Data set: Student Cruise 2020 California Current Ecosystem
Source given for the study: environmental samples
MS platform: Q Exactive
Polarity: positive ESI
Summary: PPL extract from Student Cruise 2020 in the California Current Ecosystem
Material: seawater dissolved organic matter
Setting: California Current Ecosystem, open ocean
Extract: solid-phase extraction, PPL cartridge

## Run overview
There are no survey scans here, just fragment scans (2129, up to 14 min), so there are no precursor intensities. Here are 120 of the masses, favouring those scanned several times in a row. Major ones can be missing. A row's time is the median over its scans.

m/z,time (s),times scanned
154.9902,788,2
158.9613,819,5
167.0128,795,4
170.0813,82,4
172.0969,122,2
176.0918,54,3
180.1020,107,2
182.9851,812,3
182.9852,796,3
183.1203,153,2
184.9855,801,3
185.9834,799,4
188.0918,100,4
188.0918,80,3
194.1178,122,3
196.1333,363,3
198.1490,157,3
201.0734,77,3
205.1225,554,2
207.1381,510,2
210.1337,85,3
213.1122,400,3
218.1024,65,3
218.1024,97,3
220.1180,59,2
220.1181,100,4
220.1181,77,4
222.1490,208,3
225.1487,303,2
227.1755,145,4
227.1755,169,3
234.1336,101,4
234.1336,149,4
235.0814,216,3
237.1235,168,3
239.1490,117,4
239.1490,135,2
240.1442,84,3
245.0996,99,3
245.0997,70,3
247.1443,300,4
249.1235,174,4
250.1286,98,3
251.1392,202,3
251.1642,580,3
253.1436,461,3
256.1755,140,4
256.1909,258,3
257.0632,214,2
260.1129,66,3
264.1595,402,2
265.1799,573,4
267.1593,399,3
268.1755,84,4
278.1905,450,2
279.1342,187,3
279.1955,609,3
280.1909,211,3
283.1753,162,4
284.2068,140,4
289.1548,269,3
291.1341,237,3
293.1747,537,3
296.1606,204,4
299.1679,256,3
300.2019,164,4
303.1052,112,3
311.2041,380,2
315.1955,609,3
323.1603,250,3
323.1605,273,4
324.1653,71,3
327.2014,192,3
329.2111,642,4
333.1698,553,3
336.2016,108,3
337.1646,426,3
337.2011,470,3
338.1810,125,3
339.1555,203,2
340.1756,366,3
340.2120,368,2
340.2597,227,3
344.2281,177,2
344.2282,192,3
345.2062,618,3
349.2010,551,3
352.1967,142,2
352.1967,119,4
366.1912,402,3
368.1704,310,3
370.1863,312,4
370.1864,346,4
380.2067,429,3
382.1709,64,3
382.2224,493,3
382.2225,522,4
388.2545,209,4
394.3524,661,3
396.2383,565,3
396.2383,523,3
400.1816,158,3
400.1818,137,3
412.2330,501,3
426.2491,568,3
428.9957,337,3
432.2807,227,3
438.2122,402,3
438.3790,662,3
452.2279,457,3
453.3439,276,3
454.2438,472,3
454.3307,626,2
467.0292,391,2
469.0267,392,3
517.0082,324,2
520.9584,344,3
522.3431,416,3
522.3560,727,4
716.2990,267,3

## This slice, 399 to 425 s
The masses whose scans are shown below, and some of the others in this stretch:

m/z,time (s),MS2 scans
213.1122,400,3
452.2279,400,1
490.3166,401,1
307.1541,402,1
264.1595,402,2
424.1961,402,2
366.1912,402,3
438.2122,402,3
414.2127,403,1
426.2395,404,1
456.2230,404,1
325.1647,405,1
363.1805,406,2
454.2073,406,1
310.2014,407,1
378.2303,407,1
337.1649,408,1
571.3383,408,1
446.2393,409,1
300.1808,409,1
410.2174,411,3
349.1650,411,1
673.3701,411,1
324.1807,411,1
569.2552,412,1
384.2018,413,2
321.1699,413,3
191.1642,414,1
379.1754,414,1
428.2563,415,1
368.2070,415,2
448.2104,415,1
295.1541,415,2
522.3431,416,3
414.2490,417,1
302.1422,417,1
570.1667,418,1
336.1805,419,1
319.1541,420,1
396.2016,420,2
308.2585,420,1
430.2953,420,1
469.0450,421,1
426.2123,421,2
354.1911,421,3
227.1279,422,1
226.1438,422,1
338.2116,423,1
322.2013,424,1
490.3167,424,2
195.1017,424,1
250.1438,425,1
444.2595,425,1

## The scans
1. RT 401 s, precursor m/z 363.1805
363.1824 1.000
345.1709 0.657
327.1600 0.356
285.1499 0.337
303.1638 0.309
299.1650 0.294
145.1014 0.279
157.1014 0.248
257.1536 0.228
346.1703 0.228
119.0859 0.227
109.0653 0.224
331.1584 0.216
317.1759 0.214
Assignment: The ion is C20H27O6+.
Fragment ions: 363.1824: C20H27O6+ precursor; 345.1709: C20H25O5+; 327.1600: C20H23O4+; 317.1759: C19H25O4+; 299.1650: C19H23O3+; 285.1499: C18H21O3+; 257.1536: C17H21O2+; 157.1014: C12H13+; 119.0859: C9H11+; 109.0653: C7H9O+

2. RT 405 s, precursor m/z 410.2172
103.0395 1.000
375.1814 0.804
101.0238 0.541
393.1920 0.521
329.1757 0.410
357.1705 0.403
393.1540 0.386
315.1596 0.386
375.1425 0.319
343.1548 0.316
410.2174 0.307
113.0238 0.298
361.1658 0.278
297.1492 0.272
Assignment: C21H32NO7+; most likely C21H28O7 as [M+NH4]+. No structure assigned.
Fragment ions: 410.2174: C21H32NO7+ precursor; 393.1920: C21H29O7+; 375.1814: C21H27O6+; 361.1658: C20H25O6+; 357.1705: C21H25O5+; 343.1548: C20H23O5+; 329.1757: C20H25O4+; 315.1596: C19H23O4+; 297.1492: C19H21O3+; 113.0238: C5H5O3+; 103.0395: C4H7O3+; 101.0238: C4H5O3+

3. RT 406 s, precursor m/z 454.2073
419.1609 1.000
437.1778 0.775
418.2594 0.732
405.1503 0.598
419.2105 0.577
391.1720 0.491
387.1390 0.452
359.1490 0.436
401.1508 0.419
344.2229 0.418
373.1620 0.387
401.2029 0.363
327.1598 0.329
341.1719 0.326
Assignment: The ion is C22H32NO9+.

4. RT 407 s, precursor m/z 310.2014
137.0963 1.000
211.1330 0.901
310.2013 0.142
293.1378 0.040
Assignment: The ion is C17H28NO4+.
Fragment ions: 310.2013: C17H28NO4+ precursor; 211.1330: C12H19O3+; 137.0963: C9H13O+

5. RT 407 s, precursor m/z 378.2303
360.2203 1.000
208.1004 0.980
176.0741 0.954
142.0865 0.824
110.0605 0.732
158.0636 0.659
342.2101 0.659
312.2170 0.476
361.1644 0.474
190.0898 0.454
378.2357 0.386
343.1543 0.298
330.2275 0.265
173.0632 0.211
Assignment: C18H36NO5S+; most likely C18H35NO5S as [M+H]+. No structure assigned.
Fragment ions: 378.2357: C18H36NO5S+ precursor; 360.2203: C18H34NO4S+; 342.2101: C18H32NO3S+; 330.2275: C17H32NO5+; 312.2170: C17H30NO4+; 208.1004: C8H18NO3S+; 190.0898: C8H16NO2S+; 176.0741: C7H14NO2S+; 173.0632: C8H13O2S+; 158.0636: C7H12NOS+; 142.0865: C7H12NO2+; 110.0605: C6H8NO+

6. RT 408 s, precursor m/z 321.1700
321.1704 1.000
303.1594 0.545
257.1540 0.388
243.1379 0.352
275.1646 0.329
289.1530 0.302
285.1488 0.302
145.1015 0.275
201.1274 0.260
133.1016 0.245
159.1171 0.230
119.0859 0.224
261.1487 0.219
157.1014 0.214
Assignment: The ion is C18H25O5+.
Fragment ions: 321.1704: C18H25O5+ precursor; 303.1594: C18H23O4+; 285.1488: C18H21O3+; 275.1646: C17H23O3+; 261.1487: C16H21O3+; 257.1540: C17H21O2+; 243.1379: C16H19O2+; 201.1274: C14H17O+; 159.1171: C12H15+; 157.1014: C12H13+; 119.0859: C9H11+

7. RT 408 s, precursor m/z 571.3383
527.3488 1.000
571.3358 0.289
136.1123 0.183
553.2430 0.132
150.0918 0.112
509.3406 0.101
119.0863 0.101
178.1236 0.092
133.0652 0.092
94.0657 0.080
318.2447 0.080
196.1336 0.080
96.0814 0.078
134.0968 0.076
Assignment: C32H47N2O7+; most likely C32H46N2O7 as [M+H]+. No structure assigned.
Fragment ions: 571.3358: C32H47N2O7+ precursor; 527.3488: C31H47N2O5+; 509.3406: C31H45N2O4+; 318.2447: C20H32NO2+; 196.1336: C11H18NO2+; 178.1236: C11H16NO+; 150.0918: C9H12NO+; 136.1123: C9H14N+; 134.0968: C9H12N+; 133.0652: C9H9O+; 119.0863: C9H11+; 96.0814: C6H10N+; 94.0657: C6H8N+

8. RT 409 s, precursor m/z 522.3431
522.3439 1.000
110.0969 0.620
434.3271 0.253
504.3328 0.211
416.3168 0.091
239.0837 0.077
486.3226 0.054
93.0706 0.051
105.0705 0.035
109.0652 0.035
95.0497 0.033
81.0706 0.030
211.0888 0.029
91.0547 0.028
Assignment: The ion is C29H48NO7+.
Fragment ions: 522.3439: C29H48NO7+ precursor; 504.3328: C29H46NO6+; 486.3226: C29H44NO5+; 434.3271: C26H44NO4+; 416.3168: C26H42NO3+; 110.0969: C7H12N+; 109.0652: C7H9O+; 105.0705: C8H9+; 95.0497: C6H7O+; 93.0706: C7H9+; 91.0547: C7H7+; 81.0706: C6H9+

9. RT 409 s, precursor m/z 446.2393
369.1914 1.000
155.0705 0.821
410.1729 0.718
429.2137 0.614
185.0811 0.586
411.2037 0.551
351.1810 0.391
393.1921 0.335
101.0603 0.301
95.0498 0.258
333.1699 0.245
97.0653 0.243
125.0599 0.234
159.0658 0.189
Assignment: Tentative composition C21H36NO9+.
Fragment ions: 429.2137: C21H33O9+; 411.2037: C21H31O8+; 393.1921: C21H29O7+; 369.1914: C19H29O7+; 351.1810: C19H27O6+; 333.1699: C19H25O5+; 185.0811: C9H13O4+; 159.0658: C7H11O4+; 155.0705: C8H11O3+; 125.0599: C7H9O2+; 101.0603: C5H9O2+; 97.0653: C6H9O+; 95.0498: C6H7O+

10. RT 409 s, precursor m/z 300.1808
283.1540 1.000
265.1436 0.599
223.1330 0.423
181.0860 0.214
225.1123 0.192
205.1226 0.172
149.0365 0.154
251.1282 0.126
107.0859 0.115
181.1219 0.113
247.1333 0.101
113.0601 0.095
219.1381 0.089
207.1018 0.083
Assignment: C15H26NO5+; most likely C15H22O5 as [M+NH4]+. No structure assigned.
Fragment ions: 283.1540: C15H23O5+; 265.1436: C15H21O4+; 251.1282: C14H19O4+; 247.1333: C15H19O3+; 225.1123: C12H17O4+; 223.1330: C13H19O3+; 219.1381: C14H19O2+; 207.1018: C12H15O3+; 205.1226: C13H17O2+; 181.1219: C11H17O2+; 181.0860: C10H13O3+; 113.0601: C6H9O2+; 107.0859: C8H11+

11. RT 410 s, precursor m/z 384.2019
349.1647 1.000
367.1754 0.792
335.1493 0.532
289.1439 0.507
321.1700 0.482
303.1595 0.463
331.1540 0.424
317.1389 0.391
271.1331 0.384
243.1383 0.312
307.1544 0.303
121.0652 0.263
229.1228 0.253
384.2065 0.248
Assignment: C19H30NO7+; most likely C19H26O7 as [M+NH4]+. No structure assigned.
Fragment ions: 384.2065: C19H30NO7+ precursor; 367.1754: C19H27O7+; 349.1647: C19H25O6+; 335.1493: C18H23O6+; 331.1540: C19H23O5+; 321.1700: C18H25O5+; 317.1389: C18H21O5+; 307.1544: C17H23O5+; 303.1595: C18H23O4+; 289.1439: C17H21O4+; 271.1331: C17H19O3+; 243.1383: C16H19O2+; 121.0652: C8H9O+

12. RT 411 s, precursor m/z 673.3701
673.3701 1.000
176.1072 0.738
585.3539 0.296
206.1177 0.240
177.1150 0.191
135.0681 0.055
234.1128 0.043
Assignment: Formula candidates: C36H53N2O10+ 0.32.

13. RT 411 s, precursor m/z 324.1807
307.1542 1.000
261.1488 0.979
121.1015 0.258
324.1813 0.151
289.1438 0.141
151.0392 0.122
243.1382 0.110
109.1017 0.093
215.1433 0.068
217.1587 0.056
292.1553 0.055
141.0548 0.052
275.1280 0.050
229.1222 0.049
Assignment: C17H26NO5+; most likely C17H22O5 as [M+NH4]+. No structure assigned.
Fragment ions: 324.1813: C17H26NO5+ precursor; 307.1542: C17H23O5+; 292.1553: C16H22NO4+; 289.1438: C17H21O4+; 275.1280: C16H19O4+; 261.1488: C16H21O3+; 243.1382: C16H19O2+; 229.1222: C15H17O2+; 217.1587: C15H21O+; 215.1433: C15H19O+; 151.0392: C8H7O3+; 141.0548: C7H9O3+; 121.1015: C9H13+; 109.1017: C8H13+

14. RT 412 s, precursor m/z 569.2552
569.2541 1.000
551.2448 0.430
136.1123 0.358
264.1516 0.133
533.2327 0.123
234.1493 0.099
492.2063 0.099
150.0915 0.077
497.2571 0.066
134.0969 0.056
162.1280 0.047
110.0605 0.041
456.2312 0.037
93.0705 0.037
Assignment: Tentative composition C36H33N4O3+.
Fragment ions: 569.2541: C36H33N4O3+ precursor; 551.2448: C36H31N4O2+; 264.1516: C19H20O+•; 234.1493: C14H20NO2+; 162.1280: C11H16N+; 150.0915: C9H12NO+; 136.1123: C9H14N+; 134.0969: C9H12N+; 110.0605: C6H8NO+; 93.0705: C7H9+

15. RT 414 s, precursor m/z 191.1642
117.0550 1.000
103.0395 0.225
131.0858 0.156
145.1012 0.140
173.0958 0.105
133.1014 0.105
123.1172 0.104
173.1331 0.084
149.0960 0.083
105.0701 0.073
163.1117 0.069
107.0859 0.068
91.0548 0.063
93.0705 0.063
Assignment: Tentative composition C10H23O3+. This spectrum alone may not be enough to confirm it. Some main peaks are unassigned, so the spectrum may be mixed.

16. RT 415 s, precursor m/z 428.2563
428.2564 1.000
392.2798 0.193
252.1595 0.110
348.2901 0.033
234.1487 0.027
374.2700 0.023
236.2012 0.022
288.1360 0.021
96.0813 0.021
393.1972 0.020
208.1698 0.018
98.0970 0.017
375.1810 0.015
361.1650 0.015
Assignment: Precursor loses HCl to 392.2798, HPO3 to 348.2901. Fragments with one fitting formula: 98.0970 C6H12N+, 96.0813 C6H10N+.

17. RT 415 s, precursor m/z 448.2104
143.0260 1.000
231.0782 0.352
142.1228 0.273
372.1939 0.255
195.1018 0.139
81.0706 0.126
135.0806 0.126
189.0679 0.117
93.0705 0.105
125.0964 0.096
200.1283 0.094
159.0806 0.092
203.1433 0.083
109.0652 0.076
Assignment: Formula candidates: C20H35NO8P+ 0.67. If right, neutral C20H34NO8P, [M+H]+. Assuming C20H35NO8P+: peaks explained: 372.1939 C18H31NO5P+, 231.0782 C10H16O4P+, 203.1433 C14H19O+, 200.1283 C10H18NO3+, 195.1018 C11H15O3+, 189.0679 C8H14O3P+, 159.0806 C11H11O+, 142.1228 C8H16NO+, 135.0806 C9H11O+, 125.0964 C8H13O+, 109.0652 C7H9O+, 93.0705 C7H9+, 81.0706 C6H9+.

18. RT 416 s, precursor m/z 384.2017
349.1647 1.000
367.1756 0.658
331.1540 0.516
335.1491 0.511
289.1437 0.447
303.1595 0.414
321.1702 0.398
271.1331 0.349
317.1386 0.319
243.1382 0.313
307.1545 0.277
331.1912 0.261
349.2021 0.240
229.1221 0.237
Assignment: C19H30NO7+; most likely C19H26O7 as [M+NH4]+. No structure assigned.
Fragment ions: 367.1756: C19H27O7+; 349.1647: C19H25O6+; 335.1491: C18H23O6+; 331.1540: C19H23O5+; 321.1702: C18H25O5+; 317.1386: C18H21O5+; 307.1545: C17H23O5+; 303.1595: C18H23O4+; 289.1437: C17H21O4+; 271.1331: C17H19O3+; 243.1382: C16H19O2+

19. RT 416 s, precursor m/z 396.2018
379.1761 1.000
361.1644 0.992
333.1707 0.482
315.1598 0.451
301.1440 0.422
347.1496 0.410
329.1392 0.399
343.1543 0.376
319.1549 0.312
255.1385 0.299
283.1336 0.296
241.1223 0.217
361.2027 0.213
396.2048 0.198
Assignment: C20H30NO7+; most likely C20H26O7 as [M+NH4]+. No structure assigned.
Fragment ions: 396.2048: C20H30NO7+ precursor; 379.1761: C20H27O7+; 347.1496: C19H23O6+; 343.1543: C20H23O5+; 333.1707: C19H25O5+; 329.1392: C19H21O5+; 319.1549: C18H23O5+; 315.1598: C19H23O4+; 301.1440: C18H21O4+; 283.1336: C18H19O3+; 255.1385: C17H19O2+

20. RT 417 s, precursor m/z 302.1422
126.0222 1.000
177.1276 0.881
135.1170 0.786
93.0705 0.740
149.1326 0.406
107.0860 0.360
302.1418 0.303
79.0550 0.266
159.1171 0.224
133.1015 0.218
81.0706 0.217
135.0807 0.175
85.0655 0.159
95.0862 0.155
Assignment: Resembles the [M+H]+ spectrum of FA 18:3 amide of taurine (m/z 386.2360); the precursor differs by -C6H12. So [M+H]+ of C14H23NO4S. Treat the relationship as a lead only.
Fragment ions: 302.1418: C14H24NO4S+ precursor; 177.1276: C12H17O+; 159.1171: C12H15+; 149.1326: C11H17+; 135.1170: C10H15+; 126.0222: C2H8NO3S+; 107.0860: C8H11+; 95.0862: C7H11+; 93.0705: C7H9+; 81.0706: C6H9+; 79.0550: C6H7+

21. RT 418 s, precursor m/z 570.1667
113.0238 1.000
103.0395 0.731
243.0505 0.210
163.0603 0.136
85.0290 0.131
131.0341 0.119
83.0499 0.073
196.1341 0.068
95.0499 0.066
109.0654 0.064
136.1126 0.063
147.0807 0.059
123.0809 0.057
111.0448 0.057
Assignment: The ion is C21H32NO17+. Likely class: Carboxylic acids and derivatives.
Fragment ions: 243.0505: C10H11O7+; 196.1341: C11H18NO2+; 163.0603: C6H11O5+; 147.0807: C10H11O+; 131.0341: C5H7O4+; 123.0809: C8H11O+; 113.0238: C5H5O3+; 111.0448: C6H7O2+; 109.0654: C7H9O+; 103.0395: C4H7O3+; 95.0499: C6H7O+; 85.0290: C4H5O2+; 83.0499: C5H7O+

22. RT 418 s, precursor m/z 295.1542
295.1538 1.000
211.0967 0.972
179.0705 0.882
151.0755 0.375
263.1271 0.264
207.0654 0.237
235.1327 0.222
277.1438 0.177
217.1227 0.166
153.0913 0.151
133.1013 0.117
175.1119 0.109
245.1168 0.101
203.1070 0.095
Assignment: C16H23O5+; most likely C16H22O5 as [M+H]+. No structure assigned.
Fragment ions: 295.1538: C16H23O5+ precursor; 277.1438: C16H21O4+; 235.1327: C14H19O3+; 217.1227: C14H17O2+; 211.0967: C11H15O4+; 207.0654: C11H11O4+; 203.1070: C13H15O2+; 179.0705: C10H11O3+; 175.1119: C12H15O+; 153.0913: C9H13O2+; 151.0755: C9H11O2+

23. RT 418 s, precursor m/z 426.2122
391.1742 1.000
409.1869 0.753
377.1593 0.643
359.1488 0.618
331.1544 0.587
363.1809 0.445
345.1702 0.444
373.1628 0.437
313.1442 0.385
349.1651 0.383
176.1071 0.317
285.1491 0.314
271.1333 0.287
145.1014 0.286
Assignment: The ion is C21H32NO8+.
Fragment ions: 409.1869: C21H29O8+; 363.1809: C20H27O6+; 349.1651: C19H25O6+; 345.1702: C20H25O5+; 331.1544: C19H23O5+; 313.1442: C19H21O4+; 285.1491: C18H21O3+; 176.1071: C11H14NO+

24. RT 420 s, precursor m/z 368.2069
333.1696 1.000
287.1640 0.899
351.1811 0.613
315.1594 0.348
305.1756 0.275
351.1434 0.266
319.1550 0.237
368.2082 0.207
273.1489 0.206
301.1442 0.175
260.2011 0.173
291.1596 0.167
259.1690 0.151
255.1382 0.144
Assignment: C19H30NO6+; most likely C19H26O6 as [M+NH4]+. No structure assigned.
Fragment ions: 368.2082: C19H30NO6+ precursor; 351.1811: C19H27O6+; 319.1550: C18H23O5+; 315.1594: C19H23O4+; 305.1756: C18H25O4+; 301.1442: C18H21O4+; 291.1596: C17H23O4+; 273.1489: C17H21O3+; 260.2011: C17H26NO+; 255.1382: C17H19O2+

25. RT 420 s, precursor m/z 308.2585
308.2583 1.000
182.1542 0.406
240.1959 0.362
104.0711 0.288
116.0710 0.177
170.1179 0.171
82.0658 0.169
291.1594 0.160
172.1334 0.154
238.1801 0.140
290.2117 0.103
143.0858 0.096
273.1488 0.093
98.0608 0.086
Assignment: Tentative composition C19H34NO2+. This scan alone may not settle the call.
Fragment ions: 308.2583: C19H34NO2+ precursor; 240.1959: C14H26NO2+; 238.1801: C14H24NO2+; 182.1542: C11H20NO+; 172.1334: C9H18NO2+; 170.1179: C9H16NO2+; 143.0858: C11H11+; 116.0710: C5H10NO2+; 104.0711: C4H10NO2+; 98.0608: C5H8NO+; 82.0658: C5H8N+

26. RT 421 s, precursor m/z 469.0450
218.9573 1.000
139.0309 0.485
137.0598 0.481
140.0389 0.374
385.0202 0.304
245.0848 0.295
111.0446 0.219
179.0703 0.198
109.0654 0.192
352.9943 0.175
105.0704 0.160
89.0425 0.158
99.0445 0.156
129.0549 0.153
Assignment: Fragments with one fitting formula: 129.0549 C6H9O3+, 111.0446 C6H7O2+, 109.0654 C7H9O+, 105.0704 C8H9+, 99.0445 C5H7O2+.

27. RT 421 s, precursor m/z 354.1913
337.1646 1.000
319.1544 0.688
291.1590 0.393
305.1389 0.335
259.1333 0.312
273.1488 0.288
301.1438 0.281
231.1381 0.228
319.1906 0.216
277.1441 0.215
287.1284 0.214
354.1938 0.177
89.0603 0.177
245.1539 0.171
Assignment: C18H28NO6+; most likely C18H24O6 as [M+NH4]+. No structure assigned.
Fragment ions: 354.1938: C18H28NO6+ precursor; 337.1646: C18H25O6+; 319.1544: C18H23O5+; 305.1389: C17H21O5+; 301.1438: C18H21O4+; 287.1284: C17H19O4+; 277.1441: C16H21O4+; 273.1488: C17H21O3+; 259.1333: C16H19O3+; 245.1539: C16H21O2+; 231.1381: C15H19O2+; 89.0603: C4H9O2+

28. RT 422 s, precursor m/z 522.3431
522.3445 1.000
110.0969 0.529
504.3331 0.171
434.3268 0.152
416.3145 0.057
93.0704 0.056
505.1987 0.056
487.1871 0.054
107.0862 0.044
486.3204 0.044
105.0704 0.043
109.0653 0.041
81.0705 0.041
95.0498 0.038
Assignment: The ion is C29H48NO7+.
Fragment ions: 522.3445: C29H48NO7+ precursor; 504.3331: C29H46NO6+; 434.3268: C26H44NO4+; 110.0969: C7H12N+; 109.0653: C7H9O+; 107.0862: C8H11+; 105.0704: C8H9+; 95.0498: C6H7O+; 93.0704: C7H9+; 81.0705: C6H9+

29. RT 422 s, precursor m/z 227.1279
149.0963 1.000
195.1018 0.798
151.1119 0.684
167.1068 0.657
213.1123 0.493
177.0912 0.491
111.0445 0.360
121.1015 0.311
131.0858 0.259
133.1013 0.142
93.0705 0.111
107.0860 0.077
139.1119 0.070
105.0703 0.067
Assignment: Level 3: related to the [M+H]+ ion of Methyl jasmonate, CCC=CCC1C(=O)CCC1CC(=O)OC, with +O -CH2 (+1.9793 Da). Likely C12H18O4, observed as [M+H]+. Treat the relationship as a lead only.
Fragment ions: 195.1018: C11H15O3+; 177.0912: C11H13O2+; 167.1068: C10H15O2+; 151.1119: C10H15O+; 149.0963: C10H13O+; 131.0858: C10H11+; 121.1015: C9H13+; 111.0445: C6H7O2+; 107.0860: C8H11+; 105.0703: C8H9+; 93.0705: C7H9+

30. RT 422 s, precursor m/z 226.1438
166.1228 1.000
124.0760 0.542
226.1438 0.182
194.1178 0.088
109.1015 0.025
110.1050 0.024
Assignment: C12H20NO3+; most likely C12H19NO3 as [M+H]+. No structure assigned. Likely class: Carboxylic acids and derivatives.
Fragment ions: 226.1438: C12H20NO3+ precursor; 194.1178: C11H16NO2+; 166.1228: C10H16NO+; 124.0760: C7H10NO+
Possible structures for C12H19NO3 [M+H]+ (probability): methyl 2-(3-oxo-2-azaspiro[4.5]decan-2-yl)acetate, COC(=O)CN1CC2(CCCCC2)CC1=O (in silico) (0.20); none of these (0.80)

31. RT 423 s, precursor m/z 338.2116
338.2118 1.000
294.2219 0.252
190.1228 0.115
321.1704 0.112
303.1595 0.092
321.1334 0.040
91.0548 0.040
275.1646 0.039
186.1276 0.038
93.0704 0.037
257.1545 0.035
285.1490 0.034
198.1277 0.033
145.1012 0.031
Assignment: C22H28NO2+; most likely C22H27NO2 as [M+H]+. No structure assigned.
Fragment ions: 338.2118: C22H28NO2+ precursor; 294.2219: C21H28N+; 257.1545: C17H21O2+; 198.1277: C14H16N+; 190.1228: C12H16NO+; 186.1276: C13H16N+; 93.0704: C7H9+; 91.0548: C7H7+

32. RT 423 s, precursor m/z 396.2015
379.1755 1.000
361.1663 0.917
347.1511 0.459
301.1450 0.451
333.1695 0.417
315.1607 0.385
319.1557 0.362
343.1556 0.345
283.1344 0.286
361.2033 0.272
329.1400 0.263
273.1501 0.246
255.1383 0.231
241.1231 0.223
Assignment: C20H30NO7+; most likely C20H26O7 as [M+NH4]+. No structure assigned.
Fragment ions: 379.1755: C20H27O7+; 361.1663: C20H25O6+; 347.1511: C19H23O6+; 343.1556: C20H23O5+; 329.1400: C19H21O5+; 319.1557: C18H23O5+; 315.1607: C19H23O4+; 301.1450: C18H21O4+; 283.1344: C18H19O3+; 273.1501: C17H21O3+; 255.1383: C17H19O2+

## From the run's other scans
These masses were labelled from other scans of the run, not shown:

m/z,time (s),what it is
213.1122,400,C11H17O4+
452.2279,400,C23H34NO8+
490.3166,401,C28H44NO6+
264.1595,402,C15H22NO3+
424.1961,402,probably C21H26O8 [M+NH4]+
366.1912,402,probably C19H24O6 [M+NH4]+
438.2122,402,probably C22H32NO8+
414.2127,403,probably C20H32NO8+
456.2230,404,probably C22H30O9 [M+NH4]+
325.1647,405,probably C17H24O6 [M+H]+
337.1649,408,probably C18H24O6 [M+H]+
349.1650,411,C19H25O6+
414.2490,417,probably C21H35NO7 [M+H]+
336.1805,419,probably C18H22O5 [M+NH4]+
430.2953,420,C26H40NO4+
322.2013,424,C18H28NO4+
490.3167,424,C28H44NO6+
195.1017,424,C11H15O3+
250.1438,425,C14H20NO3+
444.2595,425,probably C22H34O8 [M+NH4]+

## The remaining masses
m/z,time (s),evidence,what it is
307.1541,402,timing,probably [M+H-H2O]+ of the molecule that gives 325.1647 (C17H24O6)
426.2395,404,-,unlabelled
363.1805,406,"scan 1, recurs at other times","C20H27O6+ (perhaps background, or a peak's tail)"
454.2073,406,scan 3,probably C22H32NO9+
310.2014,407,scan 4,C17H28NO4+
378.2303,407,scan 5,probably C18H35NO5S [M+H]+
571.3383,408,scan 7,probably C32H46N2O7 [M+H]+
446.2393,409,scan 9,tentatively C21H36NO9+
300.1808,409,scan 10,probably C15H22O5 [M+NH4]+
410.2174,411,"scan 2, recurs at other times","probably C21H28O7 [M+NH4]+ (perhaps background, or a peak's tail)"
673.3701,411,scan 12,unlabelled
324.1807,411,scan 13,probably C17H22O5 [M+NH4]+
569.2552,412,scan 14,tentatively C36H33N4O3+
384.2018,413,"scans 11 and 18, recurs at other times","probably C19H26O7 [M+NH4]+ (perhaps background, or a peak's tail)"
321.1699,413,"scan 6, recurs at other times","C18H25O5+ (perhaps background, or a peak's tail)"
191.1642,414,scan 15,tentatively C10H23O3+ (the spectrum may be mixed)
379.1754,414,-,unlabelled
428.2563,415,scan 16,unlabelled
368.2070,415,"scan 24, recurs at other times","probably C19H26O6 [M+NH4]+ (perhaps background, or a peak's tail)"
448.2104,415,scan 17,unlabelled
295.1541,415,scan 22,probably C16H22O5 [M+H]+
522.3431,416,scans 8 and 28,C29H48NO7+
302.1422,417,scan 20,probably C14H23NO4S [M+H]+
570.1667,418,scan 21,C21H32NO17+
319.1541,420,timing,probably [M+H]+ of the molecule that gives 336.1805 (C18H22O5)
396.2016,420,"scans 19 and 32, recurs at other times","probably C20H26O7 [M+NH4]+ (perhaps background, or a peak's tail)"
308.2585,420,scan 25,tentatively C19H34NO2+
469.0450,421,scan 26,unlabelled
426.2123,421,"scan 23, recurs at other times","C21H32NO8+ (perhaps background, or a peak's tail)"
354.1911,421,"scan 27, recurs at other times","probably C18H24O6 [M+NH4]+ (perhaps background, or a peak's tail)"
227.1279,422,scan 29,probably C12H18O4 [M+H]+
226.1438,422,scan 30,probably C12H19NO3 [M+H]+
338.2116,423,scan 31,probably C22H27NO2 [M+H]+

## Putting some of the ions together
- At 405 s, 2 masses probably come from one molecule, C17H24O6: 325.1647 [M+H]+ and 307.1541 [M+H-H2O]+.
- At 419 s, 2 masses probably come from one molecule, C18H22O5: 336.1805 [M+NH4]+ and 319.1541 [M+H]+.